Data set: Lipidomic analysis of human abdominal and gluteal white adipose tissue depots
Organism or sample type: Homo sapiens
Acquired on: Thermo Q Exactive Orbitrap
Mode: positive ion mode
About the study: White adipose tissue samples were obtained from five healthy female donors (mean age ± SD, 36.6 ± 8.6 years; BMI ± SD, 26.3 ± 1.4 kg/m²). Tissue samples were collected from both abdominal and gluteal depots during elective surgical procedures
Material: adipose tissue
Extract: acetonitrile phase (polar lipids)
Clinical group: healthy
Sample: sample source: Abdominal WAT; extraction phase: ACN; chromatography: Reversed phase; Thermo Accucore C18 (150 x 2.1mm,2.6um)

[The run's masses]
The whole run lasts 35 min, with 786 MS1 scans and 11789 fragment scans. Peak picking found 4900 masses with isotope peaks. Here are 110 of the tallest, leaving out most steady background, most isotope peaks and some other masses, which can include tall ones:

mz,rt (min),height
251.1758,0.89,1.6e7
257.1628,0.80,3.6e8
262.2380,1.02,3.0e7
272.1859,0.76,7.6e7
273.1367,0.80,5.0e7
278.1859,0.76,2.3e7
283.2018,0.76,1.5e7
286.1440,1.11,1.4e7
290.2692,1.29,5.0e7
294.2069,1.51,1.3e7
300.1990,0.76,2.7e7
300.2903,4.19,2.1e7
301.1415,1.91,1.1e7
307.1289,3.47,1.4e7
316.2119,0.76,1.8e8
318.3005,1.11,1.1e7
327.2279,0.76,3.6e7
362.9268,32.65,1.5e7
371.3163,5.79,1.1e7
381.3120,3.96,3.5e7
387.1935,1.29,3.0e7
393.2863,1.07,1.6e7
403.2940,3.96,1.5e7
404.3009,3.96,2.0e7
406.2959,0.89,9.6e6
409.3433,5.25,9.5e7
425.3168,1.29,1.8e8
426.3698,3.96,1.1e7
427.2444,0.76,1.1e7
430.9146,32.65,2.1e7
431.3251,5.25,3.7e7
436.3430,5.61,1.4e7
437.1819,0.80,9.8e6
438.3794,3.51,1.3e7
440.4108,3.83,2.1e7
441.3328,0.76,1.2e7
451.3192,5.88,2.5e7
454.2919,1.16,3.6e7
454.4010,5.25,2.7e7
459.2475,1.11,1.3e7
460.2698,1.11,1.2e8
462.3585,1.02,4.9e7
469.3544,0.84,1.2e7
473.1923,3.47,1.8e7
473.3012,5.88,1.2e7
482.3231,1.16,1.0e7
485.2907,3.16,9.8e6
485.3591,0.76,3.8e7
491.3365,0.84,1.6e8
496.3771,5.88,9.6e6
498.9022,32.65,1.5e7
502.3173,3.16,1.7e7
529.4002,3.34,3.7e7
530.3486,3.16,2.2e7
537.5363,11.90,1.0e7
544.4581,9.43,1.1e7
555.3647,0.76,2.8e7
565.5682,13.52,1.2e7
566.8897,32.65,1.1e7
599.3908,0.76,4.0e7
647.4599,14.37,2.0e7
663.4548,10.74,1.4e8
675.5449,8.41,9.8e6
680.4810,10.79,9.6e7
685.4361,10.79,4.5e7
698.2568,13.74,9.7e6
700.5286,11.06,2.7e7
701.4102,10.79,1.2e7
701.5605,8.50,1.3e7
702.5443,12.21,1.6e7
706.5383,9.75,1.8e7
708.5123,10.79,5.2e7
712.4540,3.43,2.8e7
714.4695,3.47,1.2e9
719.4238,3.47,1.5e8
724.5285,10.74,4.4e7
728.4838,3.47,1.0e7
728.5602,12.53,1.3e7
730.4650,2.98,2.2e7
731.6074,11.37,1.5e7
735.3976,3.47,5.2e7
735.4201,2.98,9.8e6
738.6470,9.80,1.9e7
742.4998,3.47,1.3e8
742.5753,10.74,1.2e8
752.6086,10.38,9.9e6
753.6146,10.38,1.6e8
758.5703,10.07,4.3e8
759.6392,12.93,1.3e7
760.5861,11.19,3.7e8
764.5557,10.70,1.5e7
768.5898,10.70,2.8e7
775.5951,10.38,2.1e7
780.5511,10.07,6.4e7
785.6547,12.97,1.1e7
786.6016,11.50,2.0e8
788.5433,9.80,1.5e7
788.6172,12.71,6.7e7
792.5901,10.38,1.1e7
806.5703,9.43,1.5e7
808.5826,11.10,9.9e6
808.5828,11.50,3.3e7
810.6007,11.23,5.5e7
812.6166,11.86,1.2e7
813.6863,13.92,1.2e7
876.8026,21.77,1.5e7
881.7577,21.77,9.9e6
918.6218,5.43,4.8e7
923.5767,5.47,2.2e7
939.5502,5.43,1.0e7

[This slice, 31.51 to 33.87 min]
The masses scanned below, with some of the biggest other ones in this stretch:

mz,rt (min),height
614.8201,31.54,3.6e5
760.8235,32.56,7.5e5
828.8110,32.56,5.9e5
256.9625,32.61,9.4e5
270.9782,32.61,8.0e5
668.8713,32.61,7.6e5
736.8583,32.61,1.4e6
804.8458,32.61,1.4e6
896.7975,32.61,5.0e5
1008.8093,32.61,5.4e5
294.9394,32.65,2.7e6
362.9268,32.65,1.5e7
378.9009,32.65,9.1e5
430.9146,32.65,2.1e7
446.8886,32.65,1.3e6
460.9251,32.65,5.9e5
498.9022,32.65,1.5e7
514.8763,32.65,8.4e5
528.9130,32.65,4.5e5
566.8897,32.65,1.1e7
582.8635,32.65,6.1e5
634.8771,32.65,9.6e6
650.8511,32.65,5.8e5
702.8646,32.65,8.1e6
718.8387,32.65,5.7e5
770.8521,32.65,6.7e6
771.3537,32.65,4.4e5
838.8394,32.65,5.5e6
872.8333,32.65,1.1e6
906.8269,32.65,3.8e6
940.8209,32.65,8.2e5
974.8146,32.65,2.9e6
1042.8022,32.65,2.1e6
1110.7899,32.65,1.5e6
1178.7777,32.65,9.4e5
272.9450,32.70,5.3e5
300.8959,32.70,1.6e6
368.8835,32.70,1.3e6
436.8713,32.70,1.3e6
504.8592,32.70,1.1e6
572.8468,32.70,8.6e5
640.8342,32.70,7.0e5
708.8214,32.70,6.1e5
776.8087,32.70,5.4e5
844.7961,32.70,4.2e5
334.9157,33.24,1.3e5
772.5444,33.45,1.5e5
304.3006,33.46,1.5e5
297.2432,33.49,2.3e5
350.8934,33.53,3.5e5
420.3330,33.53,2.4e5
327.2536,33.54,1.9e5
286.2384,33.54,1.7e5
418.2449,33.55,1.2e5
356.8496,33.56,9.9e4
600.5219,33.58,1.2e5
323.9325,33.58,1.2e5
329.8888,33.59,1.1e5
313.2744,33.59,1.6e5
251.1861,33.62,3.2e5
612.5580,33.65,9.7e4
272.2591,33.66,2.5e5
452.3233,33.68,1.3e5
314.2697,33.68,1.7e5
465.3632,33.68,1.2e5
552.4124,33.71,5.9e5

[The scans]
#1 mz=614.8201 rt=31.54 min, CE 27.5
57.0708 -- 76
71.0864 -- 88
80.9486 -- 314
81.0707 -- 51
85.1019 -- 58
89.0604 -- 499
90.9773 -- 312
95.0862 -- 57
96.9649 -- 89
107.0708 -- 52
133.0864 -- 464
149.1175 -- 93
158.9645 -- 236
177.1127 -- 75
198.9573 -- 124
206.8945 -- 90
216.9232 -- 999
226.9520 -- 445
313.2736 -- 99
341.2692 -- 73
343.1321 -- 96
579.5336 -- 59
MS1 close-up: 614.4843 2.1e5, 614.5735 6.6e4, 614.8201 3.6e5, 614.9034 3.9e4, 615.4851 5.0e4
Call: Likely salt cluster ion: C7H7O14Cl2Na10+. (p = 0.75)

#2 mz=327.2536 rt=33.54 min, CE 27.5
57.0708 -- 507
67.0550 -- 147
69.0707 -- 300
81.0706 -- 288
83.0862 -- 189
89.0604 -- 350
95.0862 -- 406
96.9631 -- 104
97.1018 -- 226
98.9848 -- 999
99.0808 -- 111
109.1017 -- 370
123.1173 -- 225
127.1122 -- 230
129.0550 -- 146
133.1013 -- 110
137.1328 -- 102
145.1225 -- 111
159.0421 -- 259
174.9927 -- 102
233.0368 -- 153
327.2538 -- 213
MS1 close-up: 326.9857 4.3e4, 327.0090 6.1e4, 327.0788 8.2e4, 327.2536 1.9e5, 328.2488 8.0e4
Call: Ion formula probably C19H35O4+. May be an in-source fragment. (p = 0.57) The spectrum may be mixed.
Assigned peaks: 57.0708: C4H9+; 67.0550: C5H7+; 69.0707: C5H9+; 81.0706: C6H9+; 83.0862: C6H11+; 95.0862: C7H11+; 97.1018: C7H13+; 99.0808: C6H11O+; 109.1017: C8H13+; 123.1173: C9H15+; 127.1122: C8H15O+; 129.0550: C6H9O3+; 133.1013: C10H13+; 137.1328: C10H17+; 145.1225: C8H17O2+; 327.2538: C19H35O4+ (precursor)

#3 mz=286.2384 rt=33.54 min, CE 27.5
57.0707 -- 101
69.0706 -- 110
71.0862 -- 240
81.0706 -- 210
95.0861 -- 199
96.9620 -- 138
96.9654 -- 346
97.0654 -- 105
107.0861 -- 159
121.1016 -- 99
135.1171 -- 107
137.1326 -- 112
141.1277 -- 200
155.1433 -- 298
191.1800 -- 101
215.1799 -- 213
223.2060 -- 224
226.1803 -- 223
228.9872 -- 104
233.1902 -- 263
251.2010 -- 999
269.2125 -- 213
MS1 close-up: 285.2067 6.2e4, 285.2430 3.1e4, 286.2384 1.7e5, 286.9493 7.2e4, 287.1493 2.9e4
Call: Composition C16H32NO3+; not identified further. (p = 0.97).
Assigned peaks: 57.0707: C4H9+; 69.0706: C5H9+; 71.0862: C5H11+; 81.0706: C6H9+; 95.0861: C7H11+; 97.0654: C6H9O+; 107.0861: C8H11+; 121.1016: C9H13+; 135.1171: C10H15+; 137.1326: C10H17+; 141.1277: C9H17O+; 155.1433: C10H19O+; 191.1800: C14H23+; 215.1799: C16H23+; 223.2060: C15H27O+ (CH5NO2 lost); 226.1803: C13H24NO2+ (C3H8O lost); 233.1902: C16H25O+ (2 H2O + NH3 lost); 251.2010: C16H27O2+ (H2O + NH3 lost); 269.2125: C16H29O3+ (NH3 lost)

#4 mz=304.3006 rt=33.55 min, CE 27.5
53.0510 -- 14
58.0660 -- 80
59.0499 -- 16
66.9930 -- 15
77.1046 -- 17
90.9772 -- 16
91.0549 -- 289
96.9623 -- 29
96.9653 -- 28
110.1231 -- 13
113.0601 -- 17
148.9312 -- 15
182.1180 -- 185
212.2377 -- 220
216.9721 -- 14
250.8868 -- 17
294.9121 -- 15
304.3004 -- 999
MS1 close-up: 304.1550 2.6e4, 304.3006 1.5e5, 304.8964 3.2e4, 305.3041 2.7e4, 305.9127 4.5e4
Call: Tentatively Benzododecinium, CCCCCCCCCCCC[N+](C)(C)Cc1ccccc1 or a related isomer (C21H38N, [M]+). The call may need more than this one scan. (p = 0.60).
Assigned peaks: 58.0660: C3H8N+; 91.0549: C7H7+; 212.2377: C14H30N+ (C7H8 lost); 304.3004: C21H38N+ (precursor)

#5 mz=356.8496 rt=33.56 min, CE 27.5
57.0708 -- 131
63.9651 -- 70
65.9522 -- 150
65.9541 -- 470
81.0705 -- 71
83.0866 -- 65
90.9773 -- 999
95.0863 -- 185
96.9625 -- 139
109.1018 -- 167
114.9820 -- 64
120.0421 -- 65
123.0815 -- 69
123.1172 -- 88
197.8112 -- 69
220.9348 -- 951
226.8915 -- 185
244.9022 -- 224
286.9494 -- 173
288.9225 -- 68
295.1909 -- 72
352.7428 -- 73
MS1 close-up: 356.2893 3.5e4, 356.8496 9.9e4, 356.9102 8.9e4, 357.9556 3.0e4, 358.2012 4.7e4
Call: Reads as inorganic or metal-containing ion. (p = 0.80) The spectrum may be mixed.

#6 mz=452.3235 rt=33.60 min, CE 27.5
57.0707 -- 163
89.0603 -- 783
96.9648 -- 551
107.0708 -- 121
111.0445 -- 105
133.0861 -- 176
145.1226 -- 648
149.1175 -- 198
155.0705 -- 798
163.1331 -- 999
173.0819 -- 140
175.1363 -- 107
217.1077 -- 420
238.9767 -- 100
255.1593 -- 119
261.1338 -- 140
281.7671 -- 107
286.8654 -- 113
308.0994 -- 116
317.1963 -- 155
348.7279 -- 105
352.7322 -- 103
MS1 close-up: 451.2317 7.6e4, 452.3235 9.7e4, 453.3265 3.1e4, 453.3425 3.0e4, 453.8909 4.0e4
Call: Tentatively Bis[2-(2-butoxyethoxy)ethyl] hexandioate, CCCCOCCOCCOC(=O)CCCCC(=O)OCCOCCOCCCC (C22H42O8, [M+NH4]+). (p = 0.69).
Assigned peaks: 57.0707: C4H9+; 89.0603: C4H9O2+; 107.0708: C4H11O3+; 111.0445: C6H7O2+; 133.0861: C6H13O3+; 145.1226: C8H17O2+; 149.1175: C7H17O3+; 155.0705: C8H11O3+; 163.1331: C8H19O3+; 173.0819: C8H13O4+; 175.1363: C12H17N+•; 217.1077: C10H17O5+
Possible structures for C22H42O8 [M+NH4]+ (probability): Bis[2-(2-butoxyethoxy)ethyl] hexandioate, CCCCOCCOCCOC(=O)CCCCC(=O)OCCOCCOCCCC, p=0.69; not listed, p=0.31

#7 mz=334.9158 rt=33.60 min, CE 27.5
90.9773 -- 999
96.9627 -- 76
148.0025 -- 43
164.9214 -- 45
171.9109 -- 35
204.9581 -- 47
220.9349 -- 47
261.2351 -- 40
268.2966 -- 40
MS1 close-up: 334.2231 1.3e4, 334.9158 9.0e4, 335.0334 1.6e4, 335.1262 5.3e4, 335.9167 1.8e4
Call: Reads as inorganic or metal-containing ion. (p = 0.80) The spectrum may be mixed.

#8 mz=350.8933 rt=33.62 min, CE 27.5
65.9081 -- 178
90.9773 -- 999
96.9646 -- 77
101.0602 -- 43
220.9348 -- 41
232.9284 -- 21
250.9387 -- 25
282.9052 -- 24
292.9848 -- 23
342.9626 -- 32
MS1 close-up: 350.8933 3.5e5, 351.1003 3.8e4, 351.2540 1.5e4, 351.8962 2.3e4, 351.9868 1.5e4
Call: Reads as inorganic or metal-containing ion. (p = 0.80)

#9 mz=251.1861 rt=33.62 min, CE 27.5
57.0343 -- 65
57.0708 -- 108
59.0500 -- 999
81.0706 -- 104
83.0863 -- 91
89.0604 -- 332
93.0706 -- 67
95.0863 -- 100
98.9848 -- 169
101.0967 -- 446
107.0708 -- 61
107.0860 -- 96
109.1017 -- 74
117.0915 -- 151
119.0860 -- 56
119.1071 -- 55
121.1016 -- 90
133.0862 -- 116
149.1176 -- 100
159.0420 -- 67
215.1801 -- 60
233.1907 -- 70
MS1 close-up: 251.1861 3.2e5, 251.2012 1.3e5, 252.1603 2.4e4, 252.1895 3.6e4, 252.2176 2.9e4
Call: Likely formula C12H26O5 ([M+H]+, ion C12H27O5+). (p = 0.98).
Assigned peaks: 57.0343: C3H5O+; 57.0708: C4H9+; 59.0500: C3H7O+; 81.0706: C6H9+; 83.0863: C6H11+; 89.0604: C4H9O2+; 93.0706: C7H9+; 95.0863: C7H11+; 101.0967: C6H13O+; 107.0708: C4H11O3+; 107.0860: C8H11+; 109.1017: C8H13+; 117.0915: C6H13O2+; 119.0860: C9H11+; 119.1071: C6H15O2+; 121.1016: C9H13+; 133.0862: C6H13O3+; 149.1176: C7H17O3+

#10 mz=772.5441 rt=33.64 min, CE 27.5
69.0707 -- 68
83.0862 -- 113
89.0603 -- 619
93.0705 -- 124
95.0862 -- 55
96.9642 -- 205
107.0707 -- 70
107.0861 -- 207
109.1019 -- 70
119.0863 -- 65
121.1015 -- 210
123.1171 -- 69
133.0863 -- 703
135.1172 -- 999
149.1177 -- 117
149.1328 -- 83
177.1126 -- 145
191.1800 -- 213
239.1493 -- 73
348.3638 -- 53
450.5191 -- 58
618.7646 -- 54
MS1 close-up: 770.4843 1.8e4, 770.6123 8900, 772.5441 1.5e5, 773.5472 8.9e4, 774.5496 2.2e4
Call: Ion formula probably C38H78NO14+. The call may need more than this one scan. (p = 0.79).
Assigned peaks: 69.0707: C5H9+; 83.0862: C6H11+; 89.0603: C4H9O2+; 93.0705: C7H9+; 95.0862: C7H11+; 107.0707: C4H11O3+; 107.0861: C8H11+; 109.1019: C8H13+; 119.0863: C9H11+; 121.1015: C9H13+; 123.1171: C9H15+; 133.0863: C6H13O3+; 135.1172: C10H15+; 149.1177: C7H17O3+; 149.1328: C11H17+; 177.1126: C8H17O4+; 191.1800: C14H23+; 239.1493: C10H23O6+; 348.3638: C24H46N+

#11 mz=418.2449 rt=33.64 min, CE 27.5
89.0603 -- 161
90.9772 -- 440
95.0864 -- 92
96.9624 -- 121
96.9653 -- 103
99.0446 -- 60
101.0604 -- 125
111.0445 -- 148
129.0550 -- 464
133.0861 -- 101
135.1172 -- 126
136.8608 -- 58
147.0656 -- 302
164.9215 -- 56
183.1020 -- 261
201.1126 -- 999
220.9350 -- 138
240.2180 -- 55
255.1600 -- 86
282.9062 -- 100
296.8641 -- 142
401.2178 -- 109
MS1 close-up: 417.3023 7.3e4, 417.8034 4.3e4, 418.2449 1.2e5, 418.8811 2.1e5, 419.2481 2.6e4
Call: Composition C20H36NO8+; not identified further. (p = 0.99).
Assigned peaks: 89.0603: C4H9O2+; 95.0864: C7H11+; 99.0446: C5H7O2+; 101.0604: C5H9O2+; 111.0445: C6H7O2+; 129.0550: C6H9O3+; 133.0861: C6H13O3+; 135.1172: C10H15+; 147.0656: C6H11O4+; 183.1020: C10H15O3+; 201.1126: C10H17O4+; 255.1600: C14H23O4+; 401.2178: C20H33O8+ (NH3 lost)

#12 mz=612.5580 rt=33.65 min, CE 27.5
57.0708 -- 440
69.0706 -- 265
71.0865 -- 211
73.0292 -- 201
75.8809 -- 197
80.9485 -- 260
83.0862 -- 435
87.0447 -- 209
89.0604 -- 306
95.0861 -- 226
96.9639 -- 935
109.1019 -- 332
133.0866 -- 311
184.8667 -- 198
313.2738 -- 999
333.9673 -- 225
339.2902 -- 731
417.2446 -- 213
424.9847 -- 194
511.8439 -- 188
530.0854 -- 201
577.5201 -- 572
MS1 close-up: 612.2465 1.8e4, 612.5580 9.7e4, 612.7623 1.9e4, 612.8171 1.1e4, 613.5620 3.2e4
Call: Composition C37H74NO5+; not identified further. (p = 0.92) The spectrum may be mixed.
Assigned peaks: 57.0708: C4H9+; 69.0706: C5H9+; 71.0865: C5H11+; 73.0292: C3H5O2+; 83.0862: C6H11+; 87.0447: C4H7O2+; 95.0861: C7H11+; 109.1019: C8H13+; 339.2902: C21H39O3+; 577.5201: C37H69O4+ (H2O + NH3 lost)

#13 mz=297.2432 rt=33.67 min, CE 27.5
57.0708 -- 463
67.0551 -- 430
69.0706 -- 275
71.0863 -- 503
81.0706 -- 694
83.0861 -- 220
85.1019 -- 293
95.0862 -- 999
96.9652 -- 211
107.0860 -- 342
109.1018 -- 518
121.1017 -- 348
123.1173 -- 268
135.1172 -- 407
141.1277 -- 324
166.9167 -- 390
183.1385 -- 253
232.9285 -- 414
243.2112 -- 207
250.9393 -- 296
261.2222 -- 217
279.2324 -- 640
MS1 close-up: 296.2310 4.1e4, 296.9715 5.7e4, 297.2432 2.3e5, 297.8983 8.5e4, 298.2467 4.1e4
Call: Composition C18H33O3+; not identified further. (p = 1.00).
Assigned peaks: 57.0708: C4H9+; 67.0551: C5H7+; 69.0706: C5H9+; 71.0863: C5H11+; 81.0706: C6H9+; 83.0861: C6H11+; 85.1019: C6H13+; 95.0862: C7H11+; 107.0860: C8H11+; 109.1018: C8H13+; 121.1017: C9H13+; 123.1173: C9H15+; 135.1172: C10H15+; 141.1277: C9H17O+; 183.1385: C11H19O2+; 243.2112: C18H27+ (3 H2O lost); 261.2222: C18H29O+ (2 H2O lost); 279.2324: C18H31O2+ (H2O lost)

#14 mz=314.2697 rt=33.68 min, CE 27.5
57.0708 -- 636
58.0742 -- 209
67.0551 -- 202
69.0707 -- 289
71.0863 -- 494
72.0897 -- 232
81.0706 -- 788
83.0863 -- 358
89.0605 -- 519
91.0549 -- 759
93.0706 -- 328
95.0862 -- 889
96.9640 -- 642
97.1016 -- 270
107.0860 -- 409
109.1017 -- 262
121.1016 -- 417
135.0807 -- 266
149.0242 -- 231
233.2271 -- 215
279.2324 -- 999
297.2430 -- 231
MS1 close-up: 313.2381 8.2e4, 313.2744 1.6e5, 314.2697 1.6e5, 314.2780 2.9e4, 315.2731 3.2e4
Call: Composition C18H36NO3+; not identified further. (p = 1.00).
Assigned peaks: 57.0708: C4H9+; 67.0551: C5H7+; 69.0707: C5H9+; 71.0863: C5H11+; 81.0706: C6H9+; 83.0863: C6H11+; 91.0549: C7H7+; 93.0706: C7H9+; 95.0862: C7H11+; 97.1016: C7H13+; 107.0860: C8H11+; 109.1017: C8H13+; 121.1016: C9H13+; 135.0807: C9H11O+; 233.2271: C17H29+; 279.2324: C18H31O2+ (H2O + NH3 lost); 297.2430: C18H33O3+ (NH3 lost)

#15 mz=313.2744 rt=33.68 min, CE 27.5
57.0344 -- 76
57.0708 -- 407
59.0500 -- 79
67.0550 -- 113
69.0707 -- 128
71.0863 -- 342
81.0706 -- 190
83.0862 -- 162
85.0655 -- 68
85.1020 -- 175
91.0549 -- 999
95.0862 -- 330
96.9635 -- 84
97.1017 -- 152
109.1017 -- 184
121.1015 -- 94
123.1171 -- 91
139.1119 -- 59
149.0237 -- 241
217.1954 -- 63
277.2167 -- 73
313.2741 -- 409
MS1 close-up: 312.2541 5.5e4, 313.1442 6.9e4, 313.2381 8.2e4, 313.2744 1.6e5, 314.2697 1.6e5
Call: Composition C19H37O3+; not identified further. May be an in-source fragment. (p = 1.00).
Assigned peaks: 57.0344: C3H5O+; 57.0708: C4H9+; 59.0500: C3H7O+; 67.0550: C5H7+; 69.0707: C5H9+; 71.0863: C5H11+; 81.0706: C6H9+; 83.0862: C6H11+; 85.0655: C5H9O+; 85.1020: C6H13+; 91.0549: C7H7+; 95.0862: C7H11+; 97.1017: C7H13+; 109.1017: C8H13+; 121.1015: C9H13+; 123.1171: C9H15+; 139.1119: C9H15O+; 217.1954: C16H25+; 313.2741: C19H37O3+ (precursor)

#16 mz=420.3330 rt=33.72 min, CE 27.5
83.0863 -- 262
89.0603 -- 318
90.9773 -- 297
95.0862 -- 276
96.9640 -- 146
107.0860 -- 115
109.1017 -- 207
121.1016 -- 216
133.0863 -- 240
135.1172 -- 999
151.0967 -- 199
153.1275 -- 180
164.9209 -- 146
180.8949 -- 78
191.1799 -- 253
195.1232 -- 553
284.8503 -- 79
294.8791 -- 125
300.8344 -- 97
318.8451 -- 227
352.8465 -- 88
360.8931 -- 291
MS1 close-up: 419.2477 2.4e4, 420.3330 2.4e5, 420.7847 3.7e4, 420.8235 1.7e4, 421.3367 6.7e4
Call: Likely formula C22H42O6 ([M+NH4]+, ion C22H46NO6+). This scan alone may not settle the call. (p = 0.85).
Assigned peaks: 83.0863: C6H11+; 95.0862: C7H11+; 107.0860: C8H11+; 109.1017: C8H13+; 121.1016: C9H13+; 135.1172: C10H15+; 151.0967: C6H15O4+; 153.1275: C10H17O+; 191.1799: C14H23+; 195.1232: C8H19O5+

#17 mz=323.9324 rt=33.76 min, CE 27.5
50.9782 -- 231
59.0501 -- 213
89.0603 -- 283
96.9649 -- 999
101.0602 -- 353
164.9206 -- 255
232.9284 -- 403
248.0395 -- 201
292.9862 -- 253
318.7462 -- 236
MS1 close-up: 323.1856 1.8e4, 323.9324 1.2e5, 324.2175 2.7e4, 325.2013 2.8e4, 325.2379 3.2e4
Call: Reads as inorganic or metal-containing ion. (p = 0.80)

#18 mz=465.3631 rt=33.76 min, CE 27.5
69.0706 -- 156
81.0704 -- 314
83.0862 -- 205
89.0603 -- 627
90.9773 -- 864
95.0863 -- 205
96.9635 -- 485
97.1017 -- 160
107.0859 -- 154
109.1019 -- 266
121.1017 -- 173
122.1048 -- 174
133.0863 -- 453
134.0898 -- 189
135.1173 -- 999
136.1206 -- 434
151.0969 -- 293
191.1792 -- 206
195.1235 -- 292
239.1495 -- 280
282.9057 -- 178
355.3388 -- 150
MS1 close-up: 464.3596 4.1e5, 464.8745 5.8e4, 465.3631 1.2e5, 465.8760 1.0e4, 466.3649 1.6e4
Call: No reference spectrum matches. No confident formula. Small ions: 151.0969 C6H15O4+, 135.1173 C10H15+, 133.0863 C6H13O3+, 121.1017 C9H13+, 109.1019 C8H13+, 107.0859 C8H11+, 97.1017 C7H13+, 95.0863 C7H11+, 89.0603 C4H9O2+, 83.0862 C6H11+, 81.0704 C6H9+, 69.0706 C5H9+. Commonly read as 133.0863 (polyethylene glycol unit), 89.0603 (polyethylene glycol unit), though other structures fit.

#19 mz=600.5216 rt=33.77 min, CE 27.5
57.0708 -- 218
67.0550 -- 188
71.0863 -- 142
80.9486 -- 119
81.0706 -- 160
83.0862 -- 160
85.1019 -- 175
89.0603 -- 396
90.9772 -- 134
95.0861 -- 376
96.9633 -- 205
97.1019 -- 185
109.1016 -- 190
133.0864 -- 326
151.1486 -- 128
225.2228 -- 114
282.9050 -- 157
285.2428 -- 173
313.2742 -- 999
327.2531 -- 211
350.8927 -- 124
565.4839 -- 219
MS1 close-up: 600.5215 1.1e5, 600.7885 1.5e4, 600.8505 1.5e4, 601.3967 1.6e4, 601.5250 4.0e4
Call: Ion formula probably C35H70NO6+.
Assigned peaks: 57.0708: C4H9+; 67.0550: C5H7+; 71.0863: C5H11+; 81.0706: C6H9+; 83.0862: C6H11+; 85.1019: C6H13+; 95.0861: C7H11+; 97.1019: C7H13+; 109.1016: C8H13+; 151.1486: C11H19+; 225.2228: C15H29O+; 285.2428: C17H33O3+; 313.2742: C19H37O3+; 565.4839: C35H65O5+ (H2O + NH3 lost)

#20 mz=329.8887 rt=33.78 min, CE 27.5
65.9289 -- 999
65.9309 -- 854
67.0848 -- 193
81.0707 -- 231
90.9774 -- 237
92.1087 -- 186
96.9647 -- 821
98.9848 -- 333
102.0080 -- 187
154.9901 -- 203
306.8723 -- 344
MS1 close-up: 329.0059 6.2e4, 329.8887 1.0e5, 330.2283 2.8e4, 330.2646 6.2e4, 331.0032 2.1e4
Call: Reads as inorganic or metal-containing ion. (p = 0.80) The spectrum may be mixed.

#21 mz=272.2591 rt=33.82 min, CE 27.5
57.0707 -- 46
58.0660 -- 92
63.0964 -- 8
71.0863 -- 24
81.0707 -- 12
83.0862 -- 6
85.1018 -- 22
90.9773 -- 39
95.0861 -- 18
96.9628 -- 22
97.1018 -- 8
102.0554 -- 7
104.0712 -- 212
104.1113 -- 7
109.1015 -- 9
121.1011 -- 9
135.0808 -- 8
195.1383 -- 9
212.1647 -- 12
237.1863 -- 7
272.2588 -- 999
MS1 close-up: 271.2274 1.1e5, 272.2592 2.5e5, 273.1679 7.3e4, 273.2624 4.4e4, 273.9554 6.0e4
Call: Tentatively 2-(Dodecyldimethylammonio)acetate, CCCCCCCCCCCC[N+](C)(C)CC(=O)[O-] or a related isomer (C16H33NO2, [M+H]+). (p = 0.68).
Assigned peaks: 57.0707: C4H9+; 58.0660: C3H8N+; 71.0863: C5H11+; 81.0707: C6H9+; 85.1018: C6H13+; 95.0861: C7H11+; 97.1018: C7H13+; 104.0712: C4H10NO2+; 109.1015: C8H13+; 121.1011: C9H13+; 272.2588: C16H34NO2+ (precursor)

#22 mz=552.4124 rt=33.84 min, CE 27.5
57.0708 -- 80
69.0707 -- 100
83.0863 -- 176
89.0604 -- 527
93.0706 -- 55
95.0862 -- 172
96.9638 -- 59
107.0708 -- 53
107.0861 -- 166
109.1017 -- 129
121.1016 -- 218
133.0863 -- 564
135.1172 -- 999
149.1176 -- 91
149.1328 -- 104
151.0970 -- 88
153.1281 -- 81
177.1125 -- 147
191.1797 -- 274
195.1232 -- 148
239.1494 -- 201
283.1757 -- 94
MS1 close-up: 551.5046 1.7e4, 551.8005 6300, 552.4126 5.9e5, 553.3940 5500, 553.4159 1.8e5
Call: Ion formula probably C28H58NO9+. (p = 0.64).
Assigned peaks: 57.0708: C4H9+; 69.0707: C5H9+; 83.0863: C6H11+; 89.0604: C4H9O2+; 93.0706: C7H9+; 95.0862: C7H11+; 107.0708: C4H11O3+; 107.0861: C8H11+; 109.1017: C8H13+; 121.1016: C9H13+; 133.0863: C6H13O3+; 135.1172: C10H15+; 149.1176: C7H17O3+; 149.1328: C11H17+; 151.0970: C6H15O4+; 153.1281: C10H17O+; 177.1125: C8H17O4+; 191.1797: C14H23+; 195.1232: C8H19O5+; 239.1494: C10H23O6+; 283.1757: C12H27O7+

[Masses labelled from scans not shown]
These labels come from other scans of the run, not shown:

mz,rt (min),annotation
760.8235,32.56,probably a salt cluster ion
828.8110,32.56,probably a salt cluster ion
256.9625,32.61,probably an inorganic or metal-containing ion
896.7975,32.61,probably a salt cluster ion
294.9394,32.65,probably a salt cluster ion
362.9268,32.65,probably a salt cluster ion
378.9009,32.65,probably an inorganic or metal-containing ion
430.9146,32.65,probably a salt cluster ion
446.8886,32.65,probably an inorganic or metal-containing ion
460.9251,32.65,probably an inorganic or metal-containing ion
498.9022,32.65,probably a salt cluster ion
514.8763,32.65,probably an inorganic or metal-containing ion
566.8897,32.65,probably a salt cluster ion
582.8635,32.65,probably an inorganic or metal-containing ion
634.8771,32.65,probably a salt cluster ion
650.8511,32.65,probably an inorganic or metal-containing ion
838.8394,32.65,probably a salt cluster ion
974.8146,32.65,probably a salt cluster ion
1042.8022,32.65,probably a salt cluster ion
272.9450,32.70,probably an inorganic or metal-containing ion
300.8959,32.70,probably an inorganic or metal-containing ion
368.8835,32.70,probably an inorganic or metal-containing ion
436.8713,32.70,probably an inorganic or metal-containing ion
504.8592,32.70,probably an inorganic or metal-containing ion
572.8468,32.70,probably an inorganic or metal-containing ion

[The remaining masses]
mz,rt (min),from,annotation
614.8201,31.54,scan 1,probably a salt cluster ion
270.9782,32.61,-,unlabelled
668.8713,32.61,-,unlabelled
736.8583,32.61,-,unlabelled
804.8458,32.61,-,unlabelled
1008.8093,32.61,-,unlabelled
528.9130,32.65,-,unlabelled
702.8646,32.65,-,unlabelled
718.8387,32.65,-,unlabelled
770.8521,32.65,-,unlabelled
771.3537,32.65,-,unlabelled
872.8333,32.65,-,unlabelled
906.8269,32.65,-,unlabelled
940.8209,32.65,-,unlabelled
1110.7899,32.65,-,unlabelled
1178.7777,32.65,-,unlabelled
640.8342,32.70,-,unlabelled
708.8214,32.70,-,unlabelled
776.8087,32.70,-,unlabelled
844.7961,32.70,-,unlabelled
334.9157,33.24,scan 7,probably an inorganic or metal-containing ion
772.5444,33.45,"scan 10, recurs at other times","tentatively C38H78NO14+ (perhaps background, or a peak's tail)"
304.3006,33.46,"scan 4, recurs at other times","tentatively Benzododecinium or an isomer, C21H38N [M]+, usually a lab contaminant (perhaps background, or a peak's tail)"
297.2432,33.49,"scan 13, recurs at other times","C18H33O3+ (perhaps background, or a peak's tail)"
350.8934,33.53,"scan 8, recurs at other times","probably an inorganic or metal-containing ion (perhaps background, or a peak's tail)"
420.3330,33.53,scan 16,probably C22H42O6 [M+NH4]+
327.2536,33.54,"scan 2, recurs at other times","tentatively C19H35O4+ (the spectrum may be mixed) (perhaps background, or a peak's tail)"
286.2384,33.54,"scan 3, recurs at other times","C16H32NO3+ (perhaps background, or a peak's tail)"
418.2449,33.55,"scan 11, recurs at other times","C20H36NO8+ (perhaps background, or a peak's tail)"
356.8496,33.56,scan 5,probably an inorganic or metal-containing ion
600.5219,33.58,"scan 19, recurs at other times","tentatively C35H70NO6+ (perhaps background, or a peak's tail)"
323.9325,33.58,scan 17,probably an inorganic or metal-containing ion
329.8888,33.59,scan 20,probably an inorganic or metal-containing ion
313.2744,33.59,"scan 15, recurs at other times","C19H37O3+ (perhaps background, or a peak's tail)"
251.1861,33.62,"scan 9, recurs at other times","probably C12H26O5 [M+H]+ (perhaps background, or a peak's tail)"
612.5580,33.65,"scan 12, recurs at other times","C37H74NO5+ (the spectrum may be mixed) (perhaps background, or a peak's tail)"
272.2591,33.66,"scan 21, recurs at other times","tentatively 2-(Dodecyldimethylammonio)acetate or an isomer, C16H33NO2 [M+H]+, usually a lab contaminant (perhaps background, or a peak's tail)"
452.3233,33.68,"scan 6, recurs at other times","tentatively Bis[2-(2-butoxyethoxy)ethyl] hexandioate, C22H42O8 [M+NH4]+, usually a lab contaminant (perhaps background, or a peak's tail)"
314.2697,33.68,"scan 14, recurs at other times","C18H36NO3+ (perhaps background, or a peak's tail)"
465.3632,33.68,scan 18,unlabelled
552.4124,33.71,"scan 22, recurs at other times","tentatively C28H58NO9+ (perhaps background, or a peak's tail)"